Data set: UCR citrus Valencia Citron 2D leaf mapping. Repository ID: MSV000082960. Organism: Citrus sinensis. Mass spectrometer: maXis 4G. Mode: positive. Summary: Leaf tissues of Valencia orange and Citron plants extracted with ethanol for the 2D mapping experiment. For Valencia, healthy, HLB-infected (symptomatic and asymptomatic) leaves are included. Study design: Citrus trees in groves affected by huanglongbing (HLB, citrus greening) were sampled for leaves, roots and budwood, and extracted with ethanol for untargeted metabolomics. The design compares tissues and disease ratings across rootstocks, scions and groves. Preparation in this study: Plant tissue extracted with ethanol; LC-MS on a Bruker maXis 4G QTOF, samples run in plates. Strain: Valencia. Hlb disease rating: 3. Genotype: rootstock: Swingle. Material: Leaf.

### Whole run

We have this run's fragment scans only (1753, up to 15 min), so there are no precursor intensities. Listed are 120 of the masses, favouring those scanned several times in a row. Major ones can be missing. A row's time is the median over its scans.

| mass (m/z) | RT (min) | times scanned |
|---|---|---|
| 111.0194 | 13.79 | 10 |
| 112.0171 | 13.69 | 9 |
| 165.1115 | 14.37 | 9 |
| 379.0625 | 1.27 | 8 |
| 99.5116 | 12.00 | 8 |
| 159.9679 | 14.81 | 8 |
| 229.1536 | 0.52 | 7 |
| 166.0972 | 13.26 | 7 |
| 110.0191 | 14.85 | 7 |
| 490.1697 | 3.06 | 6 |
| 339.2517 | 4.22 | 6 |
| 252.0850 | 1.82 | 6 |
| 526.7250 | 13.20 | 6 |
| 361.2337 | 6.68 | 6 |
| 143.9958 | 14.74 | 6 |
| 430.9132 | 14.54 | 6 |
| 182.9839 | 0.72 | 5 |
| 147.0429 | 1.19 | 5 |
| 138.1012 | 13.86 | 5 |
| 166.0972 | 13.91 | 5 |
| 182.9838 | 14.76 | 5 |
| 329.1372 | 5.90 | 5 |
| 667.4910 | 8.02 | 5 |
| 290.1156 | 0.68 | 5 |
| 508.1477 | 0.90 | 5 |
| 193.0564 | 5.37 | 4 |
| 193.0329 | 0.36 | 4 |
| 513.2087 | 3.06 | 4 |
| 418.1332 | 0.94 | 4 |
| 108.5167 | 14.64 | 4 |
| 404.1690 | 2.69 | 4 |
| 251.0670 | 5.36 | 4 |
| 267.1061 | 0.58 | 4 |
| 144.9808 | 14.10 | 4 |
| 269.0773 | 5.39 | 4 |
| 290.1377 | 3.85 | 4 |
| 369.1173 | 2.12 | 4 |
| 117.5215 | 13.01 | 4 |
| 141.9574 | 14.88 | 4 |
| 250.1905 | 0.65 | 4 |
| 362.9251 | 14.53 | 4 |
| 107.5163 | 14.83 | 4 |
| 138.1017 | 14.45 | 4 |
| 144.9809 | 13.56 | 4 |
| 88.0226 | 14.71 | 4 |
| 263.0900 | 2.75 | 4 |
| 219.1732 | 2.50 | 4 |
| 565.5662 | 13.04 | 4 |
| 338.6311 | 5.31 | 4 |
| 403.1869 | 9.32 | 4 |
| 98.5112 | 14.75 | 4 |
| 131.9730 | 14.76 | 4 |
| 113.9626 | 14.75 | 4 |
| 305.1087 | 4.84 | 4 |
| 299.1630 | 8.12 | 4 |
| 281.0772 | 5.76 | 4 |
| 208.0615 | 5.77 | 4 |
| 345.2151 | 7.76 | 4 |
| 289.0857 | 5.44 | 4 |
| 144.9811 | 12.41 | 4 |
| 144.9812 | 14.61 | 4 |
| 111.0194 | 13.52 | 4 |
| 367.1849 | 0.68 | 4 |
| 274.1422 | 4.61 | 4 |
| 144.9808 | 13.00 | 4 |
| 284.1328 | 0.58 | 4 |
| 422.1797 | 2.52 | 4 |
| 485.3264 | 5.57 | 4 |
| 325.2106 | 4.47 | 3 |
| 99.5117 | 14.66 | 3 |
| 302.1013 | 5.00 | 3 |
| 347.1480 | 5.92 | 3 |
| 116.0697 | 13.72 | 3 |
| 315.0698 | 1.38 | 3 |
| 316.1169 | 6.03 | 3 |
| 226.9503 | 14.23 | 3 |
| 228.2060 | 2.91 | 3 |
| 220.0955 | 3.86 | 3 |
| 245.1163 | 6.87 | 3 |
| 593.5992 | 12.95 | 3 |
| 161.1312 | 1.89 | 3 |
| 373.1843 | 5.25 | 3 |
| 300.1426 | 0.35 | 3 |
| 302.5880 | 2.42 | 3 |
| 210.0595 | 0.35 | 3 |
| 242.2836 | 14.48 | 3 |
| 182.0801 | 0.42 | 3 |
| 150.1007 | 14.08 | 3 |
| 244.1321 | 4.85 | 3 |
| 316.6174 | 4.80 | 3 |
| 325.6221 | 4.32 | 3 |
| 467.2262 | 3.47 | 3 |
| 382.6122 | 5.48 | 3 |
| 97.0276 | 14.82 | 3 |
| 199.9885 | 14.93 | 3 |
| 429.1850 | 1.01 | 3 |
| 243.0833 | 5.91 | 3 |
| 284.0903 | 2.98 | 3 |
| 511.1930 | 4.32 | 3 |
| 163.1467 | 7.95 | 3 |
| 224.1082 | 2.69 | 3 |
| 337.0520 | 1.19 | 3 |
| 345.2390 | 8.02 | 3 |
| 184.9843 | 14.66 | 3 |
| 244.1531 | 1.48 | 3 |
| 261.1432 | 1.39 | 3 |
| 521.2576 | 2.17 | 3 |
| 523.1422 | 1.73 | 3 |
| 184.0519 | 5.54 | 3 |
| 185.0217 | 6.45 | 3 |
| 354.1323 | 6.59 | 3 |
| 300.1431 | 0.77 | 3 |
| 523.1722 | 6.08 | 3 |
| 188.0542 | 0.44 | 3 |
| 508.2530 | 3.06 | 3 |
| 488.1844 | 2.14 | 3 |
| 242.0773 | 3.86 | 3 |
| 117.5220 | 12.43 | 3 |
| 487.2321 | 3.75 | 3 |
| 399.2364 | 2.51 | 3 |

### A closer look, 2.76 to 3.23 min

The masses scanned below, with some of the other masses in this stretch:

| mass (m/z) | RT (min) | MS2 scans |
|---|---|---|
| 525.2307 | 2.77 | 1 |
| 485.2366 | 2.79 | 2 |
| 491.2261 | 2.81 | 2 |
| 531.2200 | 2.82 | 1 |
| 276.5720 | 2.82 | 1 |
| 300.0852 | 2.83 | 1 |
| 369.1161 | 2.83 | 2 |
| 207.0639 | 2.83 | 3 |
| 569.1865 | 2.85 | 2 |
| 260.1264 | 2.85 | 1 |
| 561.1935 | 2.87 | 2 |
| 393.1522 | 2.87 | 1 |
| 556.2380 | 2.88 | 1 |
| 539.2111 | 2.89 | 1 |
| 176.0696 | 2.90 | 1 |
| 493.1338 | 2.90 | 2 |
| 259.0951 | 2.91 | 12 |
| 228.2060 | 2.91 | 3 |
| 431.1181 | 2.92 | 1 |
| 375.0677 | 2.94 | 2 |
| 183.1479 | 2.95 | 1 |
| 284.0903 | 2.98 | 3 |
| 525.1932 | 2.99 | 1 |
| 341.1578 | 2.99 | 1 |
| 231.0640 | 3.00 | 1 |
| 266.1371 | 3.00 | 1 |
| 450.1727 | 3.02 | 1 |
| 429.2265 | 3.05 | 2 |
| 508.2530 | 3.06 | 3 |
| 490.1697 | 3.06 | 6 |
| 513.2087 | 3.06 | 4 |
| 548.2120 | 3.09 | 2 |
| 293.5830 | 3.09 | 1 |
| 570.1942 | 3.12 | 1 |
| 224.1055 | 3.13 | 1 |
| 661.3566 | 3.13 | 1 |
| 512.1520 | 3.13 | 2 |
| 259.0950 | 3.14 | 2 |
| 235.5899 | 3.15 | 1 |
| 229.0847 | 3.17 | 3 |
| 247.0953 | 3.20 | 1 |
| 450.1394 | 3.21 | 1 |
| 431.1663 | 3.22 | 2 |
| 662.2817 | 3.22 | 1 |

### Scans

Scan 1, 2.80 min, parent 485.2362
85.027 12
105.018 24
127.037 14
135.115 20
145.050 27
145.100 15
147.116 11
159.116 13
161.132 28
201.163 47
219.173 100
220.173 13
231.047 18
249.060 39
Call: Ion formula C24H37O10+; adduct and structure open. Confidence 0.99. Class: Prenol lipids.
Annotated peaks:
- 249.060 C9H13O8+
- 231.047 C9H11O7+
- 219.173 C15H23O+
- 201.163 C15H21+
- 161.132 C12H17+
- 159.116 C12H15+
- 147.116 C11H15+
- 145.100 C11H13+
- 145.050 C6H9O4+
- 135.115 C10H15+
- 127.037 C6H7O3+
- 105.018 C3H5O4+
- 85.027 C4H5O2+

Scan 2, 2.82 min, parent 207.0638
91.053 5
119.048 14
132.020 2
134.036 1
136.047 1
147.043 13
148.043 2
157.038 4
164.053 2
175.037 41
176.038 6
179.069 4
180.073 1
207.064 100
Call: Ion formula C11H11O4+; adduct and structure open. Confidence 1.00. Class: Cinnamic acids and derivatives.
Annotated peaks:
- 207.064 precursor
- 179.069 C10H11O3+ (loss of CO)
- 175.037 C10H7O3+ (loss of CH4O)
- 147.043 C9H7O2+ (loss of C2H4O2)
- 119.048 C8H7O+ (loss of C3H4O3)
- 91.053 C7H7+ (loss of C4H4O4)

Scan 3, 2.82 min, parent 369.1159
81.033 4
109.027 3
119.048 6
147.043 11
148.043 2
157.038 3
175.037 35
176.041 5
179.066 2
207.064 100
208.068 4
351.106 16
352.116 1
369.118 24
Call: Ion formula C17H21O9+; adduct and structure open. Confidence 1.00. Class: Cinnamic acids and derivatives.
Annotated peaks:
- 369.118 precursor
- 351.106 C17H19O8+ (loss of H2O)
- 207.064 C11H11O4+ (loss of C6H10O5)
- 175.037 C10H7O3+ (loss of C7H14O6)
- 147.043 C9H7O2+
- 119.048 C8H7O+

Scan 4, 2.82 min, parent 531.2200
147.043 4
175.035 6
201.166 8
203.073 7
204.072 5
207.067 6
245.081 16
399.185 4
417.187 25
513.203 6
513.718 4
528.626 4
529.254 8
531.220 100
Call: Ion formula probably C26H36NaO10+.

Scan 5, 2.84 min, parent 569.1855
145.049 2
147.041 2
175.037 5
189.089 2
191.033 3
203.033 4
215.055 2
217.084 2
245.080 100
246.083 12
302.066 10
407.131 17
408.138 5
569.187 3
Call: Likely formula C26H32O14 ([M+H]+, ion C26H33O14+). Confidence 0.92.
Annotated peaks:
- 569.187 precursor
- 407.131 C20H23O9+ (loss of C6H10O5)
- 245.080 C14H13O4+
- 203.033 C11H7O4+
- 175.037 C10H7O3+

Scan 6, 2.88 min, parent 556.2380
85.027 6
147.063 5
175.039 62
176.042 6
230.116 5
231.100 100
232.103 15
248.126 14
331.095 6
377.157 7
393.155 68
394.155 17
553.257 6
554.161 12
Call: Ion formula C26H38NO12+; adduct and structure open. Confidence 0.94. Class: Coumarins and derivatives.
Annotated peaks:
- 377.157 C20H25O7+ (loss of C6H13NO5)
- 248.126 C14H18NO3+
- 231.100 C14H15O3+
- 230.116 C14H16NO2+
- 175.039 C10H7O3+
- 147.063 C6H11O4+
- 85.027 C4H5O2+

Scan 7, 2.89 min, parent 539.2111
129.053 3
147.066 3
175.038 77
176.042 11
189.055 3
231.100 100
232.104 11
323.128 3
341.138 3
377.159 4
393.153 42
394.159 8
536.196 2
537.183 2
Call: Likely formula C26H34O12 ([M+H]+, ion C26H35O12+). Confidence 0.95. Class: Coumarins and derivatives.
Ranked candidates for C26H34O12 [M+H]+:
- 0.18 CC(C)=CCc1c(OC2OC(COC3OC(C)C(O)C(O)C3O)C(O)C(O)C2O)ccc2ccc(=O)oc12 (in silico)
- 0.82 not listed
Annotated peaks:
- 393.153 C20H25O8+ (loss of C6H10O4)
- 231.100 C14H15O3+
- 175.038 C10H7O3+

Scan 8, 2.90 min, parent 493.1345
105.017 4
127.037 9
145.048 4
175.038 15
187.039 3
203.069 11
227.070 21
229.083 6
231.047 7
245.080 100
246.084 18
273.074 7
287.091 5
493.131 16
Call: Ion formula C23H25O12+; adduct and structure open. Confidence 0.99. Class: Coumarins and derivatives.
Annotated peaks:
- 493.131 precursor
- 287.091 C16H15O5+
- 273.074 C15H13O5+
- 245.080 C14H13O4+
- 231.047 C9H11O7+
- 229.083 C14H13O3+
- 227.070 C14H11O3+
- 203.069 C12H11O3+
- 175.038 C10H7O3+
- 145.048 C6H9O4+
- 127.037 C6H7O3+

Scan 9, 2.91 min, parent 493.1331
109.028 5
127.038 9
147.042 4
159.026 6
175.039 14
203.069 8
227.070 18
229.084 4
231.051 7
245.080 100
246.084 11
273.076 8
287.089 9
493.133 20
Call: Ion formula C23H25O12+; adduct and structure open. Confidence 0.99. Class: Coumarins and derivatives.
Annotated peaks:
- 493.133 precursor
- 287.089 C16H15O5+
- 273.076 C15H13O5+
- 245.080 C14H13O4+
- 229.084 C14H13O3+
- 227.070 C14H11O3+
- 203.069 C12H11O3+
- 175.039 C10H7O3+
- 159.026 C6H7O5+
- 127.038 C6H7O3+
- 109.028 C6H5O2+

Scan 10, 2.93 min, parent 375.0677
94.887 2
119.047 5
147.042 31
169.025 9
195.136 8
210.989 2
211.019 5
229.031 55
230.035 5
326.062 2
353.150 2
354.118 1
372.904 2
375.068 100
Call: Likely formula C16H16O9 ([M+Na]+, ion C16H16NaO9+). Confidence 0.96.
Ranked candidates for C16H16O9 [M+Na]+:
- 0.10 COC(=O)C(CC(=O)O)C(OC(=O)C=Cc1ccc(O)cc1)C(=O)O (in silico)
- 0.09 COC(=O)CC(C(=O)O)C(OC(=O)C=Cc1ccc(O)cc1)C(=O)O
- 0.81 not listed
Annotated peaks:
- 375.068 precursor
- 211.019 C7H8NaO6+ (loss of C9H8O3)
- 169.025 C9H6NaO2+

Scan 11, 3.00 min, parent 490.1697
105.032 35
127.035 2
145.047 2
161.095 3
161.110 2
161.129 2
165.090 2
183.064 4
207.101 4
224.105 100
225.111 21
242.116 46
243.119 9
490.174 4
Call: Ion formula probably C24H28NO10+. Confidence 0.77.
Annotated peaks:
- 242.116 C15H16NO2+
- 224.105 C15H14NO+
- 183.064 C9H11O4+
- 105.032 C7H5O+

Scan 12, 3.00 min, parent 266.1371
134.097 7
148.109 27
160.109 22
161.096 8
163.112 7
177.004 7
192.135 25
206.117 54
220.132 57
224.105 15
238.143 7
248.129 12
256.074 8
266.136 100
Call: Ion formula C14H20NO4+; adduct and structure open. Confidence 0.96. Class: Carboxylic acids and derivatives.
Annotated peaks:
- 266.136 precursor
- 238.143 C13H20NO3+ (loss of CO)
- 220.132 C13H18NO2+ (loss of CH2O2)
- 206.117 C12H16NO2+ (loss of C2H4O2)
- 163.112 C11H15O+ (loss of C3H5NO3)
- 161.096 C11H13O+ (loss of C3H7NO3)

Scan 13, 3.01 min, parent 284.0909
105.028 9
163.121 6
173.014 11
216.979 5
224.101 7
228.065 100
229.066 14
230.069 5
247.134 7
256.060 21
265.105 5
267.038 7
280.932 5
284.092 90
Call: Ion formula probably C16H14NO4+. Confidence 0.60.
Annotated peaks:
- 284.092 precursor
- 256.060 C14H10NO4+ (loss of C2H4)
- 228.065 C13H10NO3+ (loss of C3H4O)

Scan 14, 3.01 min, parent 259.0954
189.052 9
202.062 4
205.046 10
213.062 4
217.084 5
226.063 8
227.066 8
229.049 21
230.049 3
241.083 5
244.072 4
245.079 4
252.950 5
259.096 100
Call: Ion formula probably C15H15O4+.

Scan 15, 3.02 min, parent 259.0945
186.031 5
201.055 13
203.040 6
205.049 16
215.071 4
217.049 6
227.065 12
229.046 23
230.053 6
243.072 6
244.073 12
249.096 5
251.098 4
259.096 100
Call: Ion formula C15H15O4+; adduct and structure open. This scan alone may not settle the call.

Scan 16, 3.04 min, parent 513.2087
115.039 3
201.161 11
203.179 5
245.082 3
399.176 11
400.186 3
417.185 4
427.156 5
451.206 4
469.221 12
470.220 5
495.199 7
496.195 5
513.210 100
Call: Ion formula probably C26H34NaO9+. This scan alone may not settle the call. Confidence 0.75.
Annotated peaks:
- 495.199 C26H32NaO8+ (loss of H2O)
- 451.206 C25H32NaO6+ (loss of CH2O3)
- 203.179 C15H23+
- 115.039 C5H7O3+

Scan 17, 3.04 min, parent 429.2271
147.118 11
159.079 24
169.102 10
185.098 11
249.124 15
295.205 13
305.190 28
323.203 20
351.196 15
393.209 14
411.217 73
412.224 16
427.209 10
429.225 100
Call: Likely formula C25H32O6 ([M+H]+, ion C25H33O6+). Confidence 0.78.
Annotated peaks:
- 429.225 precursor
- 411.217 C25H31O5+ (loss of H2O)
- 351.196 C23H27O3+ (loss of C2H6O3)
- 305.190 C22H25O+ (loss of C3H8O5)
- 295.205 C21H27O+ (loss of C4H6O5)
- 249.124 C18H17O+ (loss of C7H16O5)
- 159.079 C11H11O+

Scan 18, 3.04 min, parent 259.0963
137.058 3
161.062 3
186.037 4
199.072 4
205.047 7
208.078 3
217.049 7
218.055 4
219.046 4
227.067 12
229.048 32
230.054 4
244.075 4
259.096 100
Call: Likely formula C15H14O4 ([M+H]+, ion C15H15O4+). Confidence 0.81.
Ranked candidates for C15H14O4 [M+H]+:
- 0.04 4-methoxy-8,8-dimethylpyrano[2,3-f]chromen-2-one, COc1cc(=O)oc2c3c(ccc12)OC(C)(C)C=C3
- 0.04 Xanthoxyletin, COc1c2c(cc3oc(=O)ccc13)OC(C)(C)C=C2
- 0.03 5-methoxy-2,2-dimethylpyrano[3,2-h]chromen-9-one, COc1cc2ccc(=O)oc2c2c1C=CC(C)(C)O2
- 0.89 not listed
Annotated peaks:
- 259.096 precursor
- 229.048 C13H9O4+ (loss of C2H6)
- 227.067 C14H11O3+ (loss of CH4O)
- 217.049 C12H9O4+ (loss of C3H6)
- 205.047 C11H9O4+ (loss of C4H6)
- 199.072 C13H11O2+ (loss of C2H4O2)
- 137.058 C8H9O2+ (loss of C7H6O2)

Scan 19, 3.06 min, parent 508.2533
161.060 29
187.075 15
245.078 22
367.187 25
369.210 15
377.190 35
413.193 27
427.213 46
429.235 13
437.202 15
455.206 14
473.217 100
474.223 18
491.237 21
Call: Ion formula probably C26H38NO9+. Confidence 0.81.
Annotated peaks:
- 473.217 C26H33O8+ (loss of H2O + NH3)
- 455.206 C26H31O7+ (loss of 2 H2O + NH3)
- 413.193 C24H29O6+
- 377.190 C21H29O6+ (loss of C5H9NO3)
- 369.210 C16H33O9+ (loss of C10H5N)
- 367.187 C23H27O4+
- 245.078 C14H13O4+
- 187.075 C12H11O2+
- 161.060 C10H9O2+

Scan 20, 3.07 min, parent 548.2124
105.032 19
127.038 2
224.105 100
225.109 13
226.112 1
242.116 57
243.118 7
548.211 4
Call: Ion formula probably C27H34NO11+. This scan alone may not settle the call. Confidence 0.82.
Annotated peaks:
- 548.211 precursor
- 242.116 C15H16NO2+
- 224.105 C15H14NO+
- 105.032 C7H5O+

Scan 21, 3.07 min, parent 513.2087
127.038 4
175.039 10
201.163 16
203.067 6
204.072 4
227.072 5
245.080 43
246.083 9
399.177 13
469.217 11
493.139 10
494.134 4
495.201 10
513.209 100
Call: Ion formula probably C26H34NaO9+. This scan alone may not settle the call. Confidence 0.82.
Annotated peaks:
- 513.209 precursor
- 469.217 C25H34NaO7+ (loss of CO2)
- 245.080 C14H13O4+
- 203.067 C10H12NaO3+
- 201.163 C15H21+
- 175.039 C10H7O3+
- 127.038 C6H7O3+

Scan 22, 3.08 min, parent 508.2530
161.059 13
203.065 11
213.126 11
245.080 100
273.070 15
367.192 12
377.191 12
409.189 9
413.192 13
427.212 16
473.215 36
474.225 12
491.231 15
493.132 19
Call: Ion formula probably C26H38NO9+. Confidence 0.63.
Annotated peaks:
- 473.215 C26H33O8+ (loss of H2O + NH3)
- 427.212 C25H31O6+
- 413.192 C24H29O6+
- 377.191 C21H29O6+ (loss of C5H9NO3)
- 367.192 C16H31O9+ (loss of C10H7N)
- 245.080 C14H13O4+
- 213.126 C15H17O+
- 161.059 C10H9O2+

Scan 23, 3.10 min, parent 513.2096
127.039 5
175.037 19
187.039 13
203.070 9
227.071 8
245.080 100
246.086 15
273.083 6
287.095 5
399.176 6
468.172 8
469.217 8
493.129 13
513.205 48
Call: Ion formula probably C26H34NaO9+. This scan alone may not settle the call. Confidence 0.73.
Annotated peaks:
- 513.205 precursor
- 469.217 C25H34NaO7+ (loss of CO2)
- 245.080 C14H13O4+
- 203.070 C12H11O3+
- 187.039 C11H7O3+
- 127.039 C6H7O3+

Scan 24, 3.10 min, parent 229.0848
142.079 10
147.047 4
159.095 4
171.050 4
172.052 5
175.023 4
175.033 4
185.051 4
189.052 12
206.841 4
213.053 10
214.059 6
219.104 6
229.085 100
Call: Ion formula probably C14H13O3+.

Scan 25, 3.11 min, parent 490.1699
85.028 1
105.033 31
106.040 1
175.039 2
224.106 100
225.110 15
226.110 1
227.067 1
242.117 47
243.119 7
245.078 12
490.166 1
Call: Ion formula probably C24H28NO10+. Confidence 0.77.
Annotated peaks:
- 490.166 precursor
- 245.078 C14H13O4+
- 242.117 C15H16NO2+
- 224.106 C15H14NO+
- 105.033 C7H5O+

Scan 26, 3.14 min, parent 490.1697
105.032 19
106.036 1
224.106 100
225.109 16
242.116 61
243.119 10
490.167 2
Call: Ion formula probably C24H28NO10+. Confidence 0.77.
Annotated peaks:
- 490.167 precursor
- 242.116 C15H16NO2+
- 224.106 C15H14NO+
- 105.032 C7H5O+

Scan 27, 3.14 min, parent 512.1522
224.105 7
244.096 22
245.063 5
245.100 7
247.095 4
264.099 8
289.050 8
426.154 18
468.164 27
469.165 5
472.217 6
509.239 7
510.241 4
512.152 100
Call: Likely formula C24H27NO10 ([M+Na]+, ion C24H27NNaO10+). This scan alone may not settle the call. Confidence 0.72.
Annotated peaks:
- 512.152 precursor
- 426.154 C23H24NO7+ (loss of CH3NaO3)
- 289.050 C9H14NaO9+
- 247.095 C14H15O4+
- 244.096 C14H14NO3+

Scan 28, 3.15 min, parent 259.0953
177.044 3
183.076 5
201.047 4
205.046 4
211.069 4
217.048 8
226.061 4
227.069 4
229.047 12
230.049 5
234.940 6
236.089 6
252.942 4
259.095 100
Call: Ion formula probably C15H15O4+.

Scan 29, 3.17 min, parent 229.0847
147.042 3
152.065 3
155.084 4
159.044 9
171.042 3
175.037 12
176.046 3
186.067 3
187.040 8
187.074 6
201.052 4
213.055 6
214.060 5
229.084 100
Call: Likely formula C14H12O3 ([M+H]+, ion C14H13O3+). Confidence 0.92.
Ranked candidates for C14H12O3 [M+H]+:
- 0.07 angenomalin, C=C(C)C1Cc2c(ccc3ccc(=O)oc23)O1
- 0.06 Xanthyletin, CC1(C)C=Cc2cc3ccc(=O)oc3cc2O1
- 0.05 Seselin, CC1(C)C=Cc2c(ccc3ccc(=O)oc23)O1
- 0.82 not listed
Annotated peaks:
- 229.084 precursor
- 213.055 C13H9O3+ (loss of CH4)
- 201.052 C12H9O3+ (loss of C2H4)
- 187.074 C12H11O2+ (loss of C2H2O)
- 175.037 C10H7O3+ (loss of C4H6)
- 171.042 C11H7O2+ (loss of C3H6O)
- 159.044 C10H7O2+ (loss of C4H6O)
- 155.084 C12H11+ (loss of C2H2O3)
- 147.042 C9H7O2+ (loss of C5H6O)

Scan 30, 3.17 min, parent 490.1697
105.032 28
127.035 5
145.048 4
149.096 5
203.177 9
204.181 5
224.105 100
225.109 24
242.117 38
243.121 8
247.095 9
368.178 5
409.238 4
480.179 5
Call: Comes out with scan 27, and together they fit one molecule, C24H27NO10, as [M+Na]+ there and [M+H]+ here. That would make the ion C24H28NO10+.
Ranked candidates for C24H27NO10 [M+H]+:
- 0.19 O=C(O)CC(=O)OCC1OC(OC(CNC(=O)c2ccccc2)c2ccccc2)C(O)C(O)C1O (in silico)
- 0.81 not listed
Annotated peaks:
- 247.095 C14H15O4+
- 242.117 C15H16NO2+
- 224.105 C15H14NO+
- 203.177 C15H23+
- 149.096 C10H13O+
- 145.048 C6H9O4+
- 105.032 C7H5O+

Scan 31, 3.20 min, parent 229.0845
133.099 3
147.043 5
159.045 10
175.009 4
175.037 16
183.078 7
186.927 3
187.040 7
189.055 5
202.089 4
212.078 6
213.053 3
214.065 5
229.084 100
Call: Ion formula probably C14H13O3+.

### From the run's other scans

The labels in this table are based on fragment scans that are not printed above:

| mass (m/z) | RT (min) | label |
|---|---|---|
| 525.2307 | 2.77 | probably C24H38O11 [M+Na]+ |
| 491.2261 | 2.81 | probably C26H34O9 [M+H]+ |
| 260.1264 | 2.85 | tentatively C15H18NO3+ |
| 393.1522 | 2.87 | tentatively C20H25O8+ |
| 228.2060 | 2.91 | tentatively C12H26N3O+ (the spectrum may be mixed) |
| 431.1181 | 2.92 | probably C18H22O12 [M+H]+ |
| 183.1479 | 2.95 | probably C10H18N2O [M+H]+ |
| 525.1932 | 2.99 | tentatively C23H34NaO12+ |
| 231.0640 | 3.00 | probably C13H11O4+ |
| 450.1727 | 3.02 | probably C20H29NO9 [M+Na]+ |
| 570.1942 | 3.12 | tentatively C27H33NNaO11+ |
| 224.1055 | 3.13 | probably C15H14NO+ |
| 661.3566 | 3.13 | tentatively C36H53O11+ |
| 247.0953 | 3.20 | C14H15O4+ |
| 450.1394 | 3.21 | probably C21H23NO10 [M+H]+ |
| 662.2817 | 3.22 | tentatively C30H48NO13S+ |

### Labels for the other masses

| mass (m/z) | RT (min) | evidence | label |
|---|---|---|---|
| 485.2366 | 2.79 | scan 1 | C24H37O10+ |
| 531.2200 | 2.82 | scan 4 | tentatively C26H36NaO10+ |
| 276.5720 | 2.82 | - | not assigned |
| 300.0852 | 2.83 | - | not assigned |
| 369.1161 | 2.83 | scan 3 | C17H21O9+ |
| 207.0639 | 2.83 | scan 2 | C11H11O4+ |
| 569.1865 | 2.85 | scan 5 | probably C26H32O14 [M+H]+ |
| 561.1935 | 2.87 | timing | probably [M+Na]+ of the molecule that gives 539.2111 (C26H34O12) |
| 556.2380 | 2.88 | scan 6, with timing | probably [M+NH4]+ of the molecule that gives 539.2111 (C26H34O12) |
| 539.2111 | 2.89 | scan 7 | probably C26H34O12 [M+H]+ |
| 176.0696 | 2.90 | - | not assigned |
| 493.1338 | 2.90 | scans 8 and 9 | C23H25O12+ |
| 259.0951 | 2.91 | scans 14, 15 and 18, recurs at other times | probably C15H14O4 [M+H]+ (perhaps background, or a peak's tail) |
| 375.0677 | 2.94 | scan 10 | probably C16H16O9 [M+Na]+ |
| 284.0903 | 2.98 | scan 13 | tentatively C16H14NO4+ |
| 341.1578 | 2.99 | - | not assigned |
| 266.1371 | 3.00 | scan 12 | C14H20NO4+ |
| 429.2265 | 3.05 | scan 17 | probably C25H32O6 [M+H]+ |
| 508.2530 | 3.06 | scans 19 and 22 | tentatively C26H38NO9+ |
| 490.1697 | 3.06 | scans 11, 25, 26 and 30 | probably C24H27NO10 [M+H]+ |
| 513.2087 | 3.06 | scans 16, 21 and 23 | tentatively C26H34NaO9+ |
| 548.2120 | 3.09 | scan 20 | tentatively C27H34NO11+ |
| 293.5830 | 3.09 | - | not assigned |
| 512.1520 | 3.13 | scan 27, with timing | probably [M+Na]+ of the molecule that gives 490.1697 (C24H27NO10) |
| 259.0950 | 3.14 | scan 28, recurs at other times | tentatively C15H15O4+ (perhaps background, or a peak's tail) |
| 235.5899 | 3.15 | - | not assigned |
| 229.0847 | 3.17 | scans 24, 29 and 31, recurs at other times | probably C14H12O3 [M+H]+ (perhaps background, or a peak's tail) |
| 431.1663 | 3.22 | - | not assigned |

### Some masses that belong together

- At 2.89 min, 3 masses probably come from one molecule, C26H34O12: 539.2111 [M+H]+, 561.1935 [M+Na]+ and 556.2380 [M+NH4]+.
- At 3.06 min, 2 masses probably come from one molecule, C24H27NO10: 490.1697 [M+H]+ and 512.1520 [M+Na]+.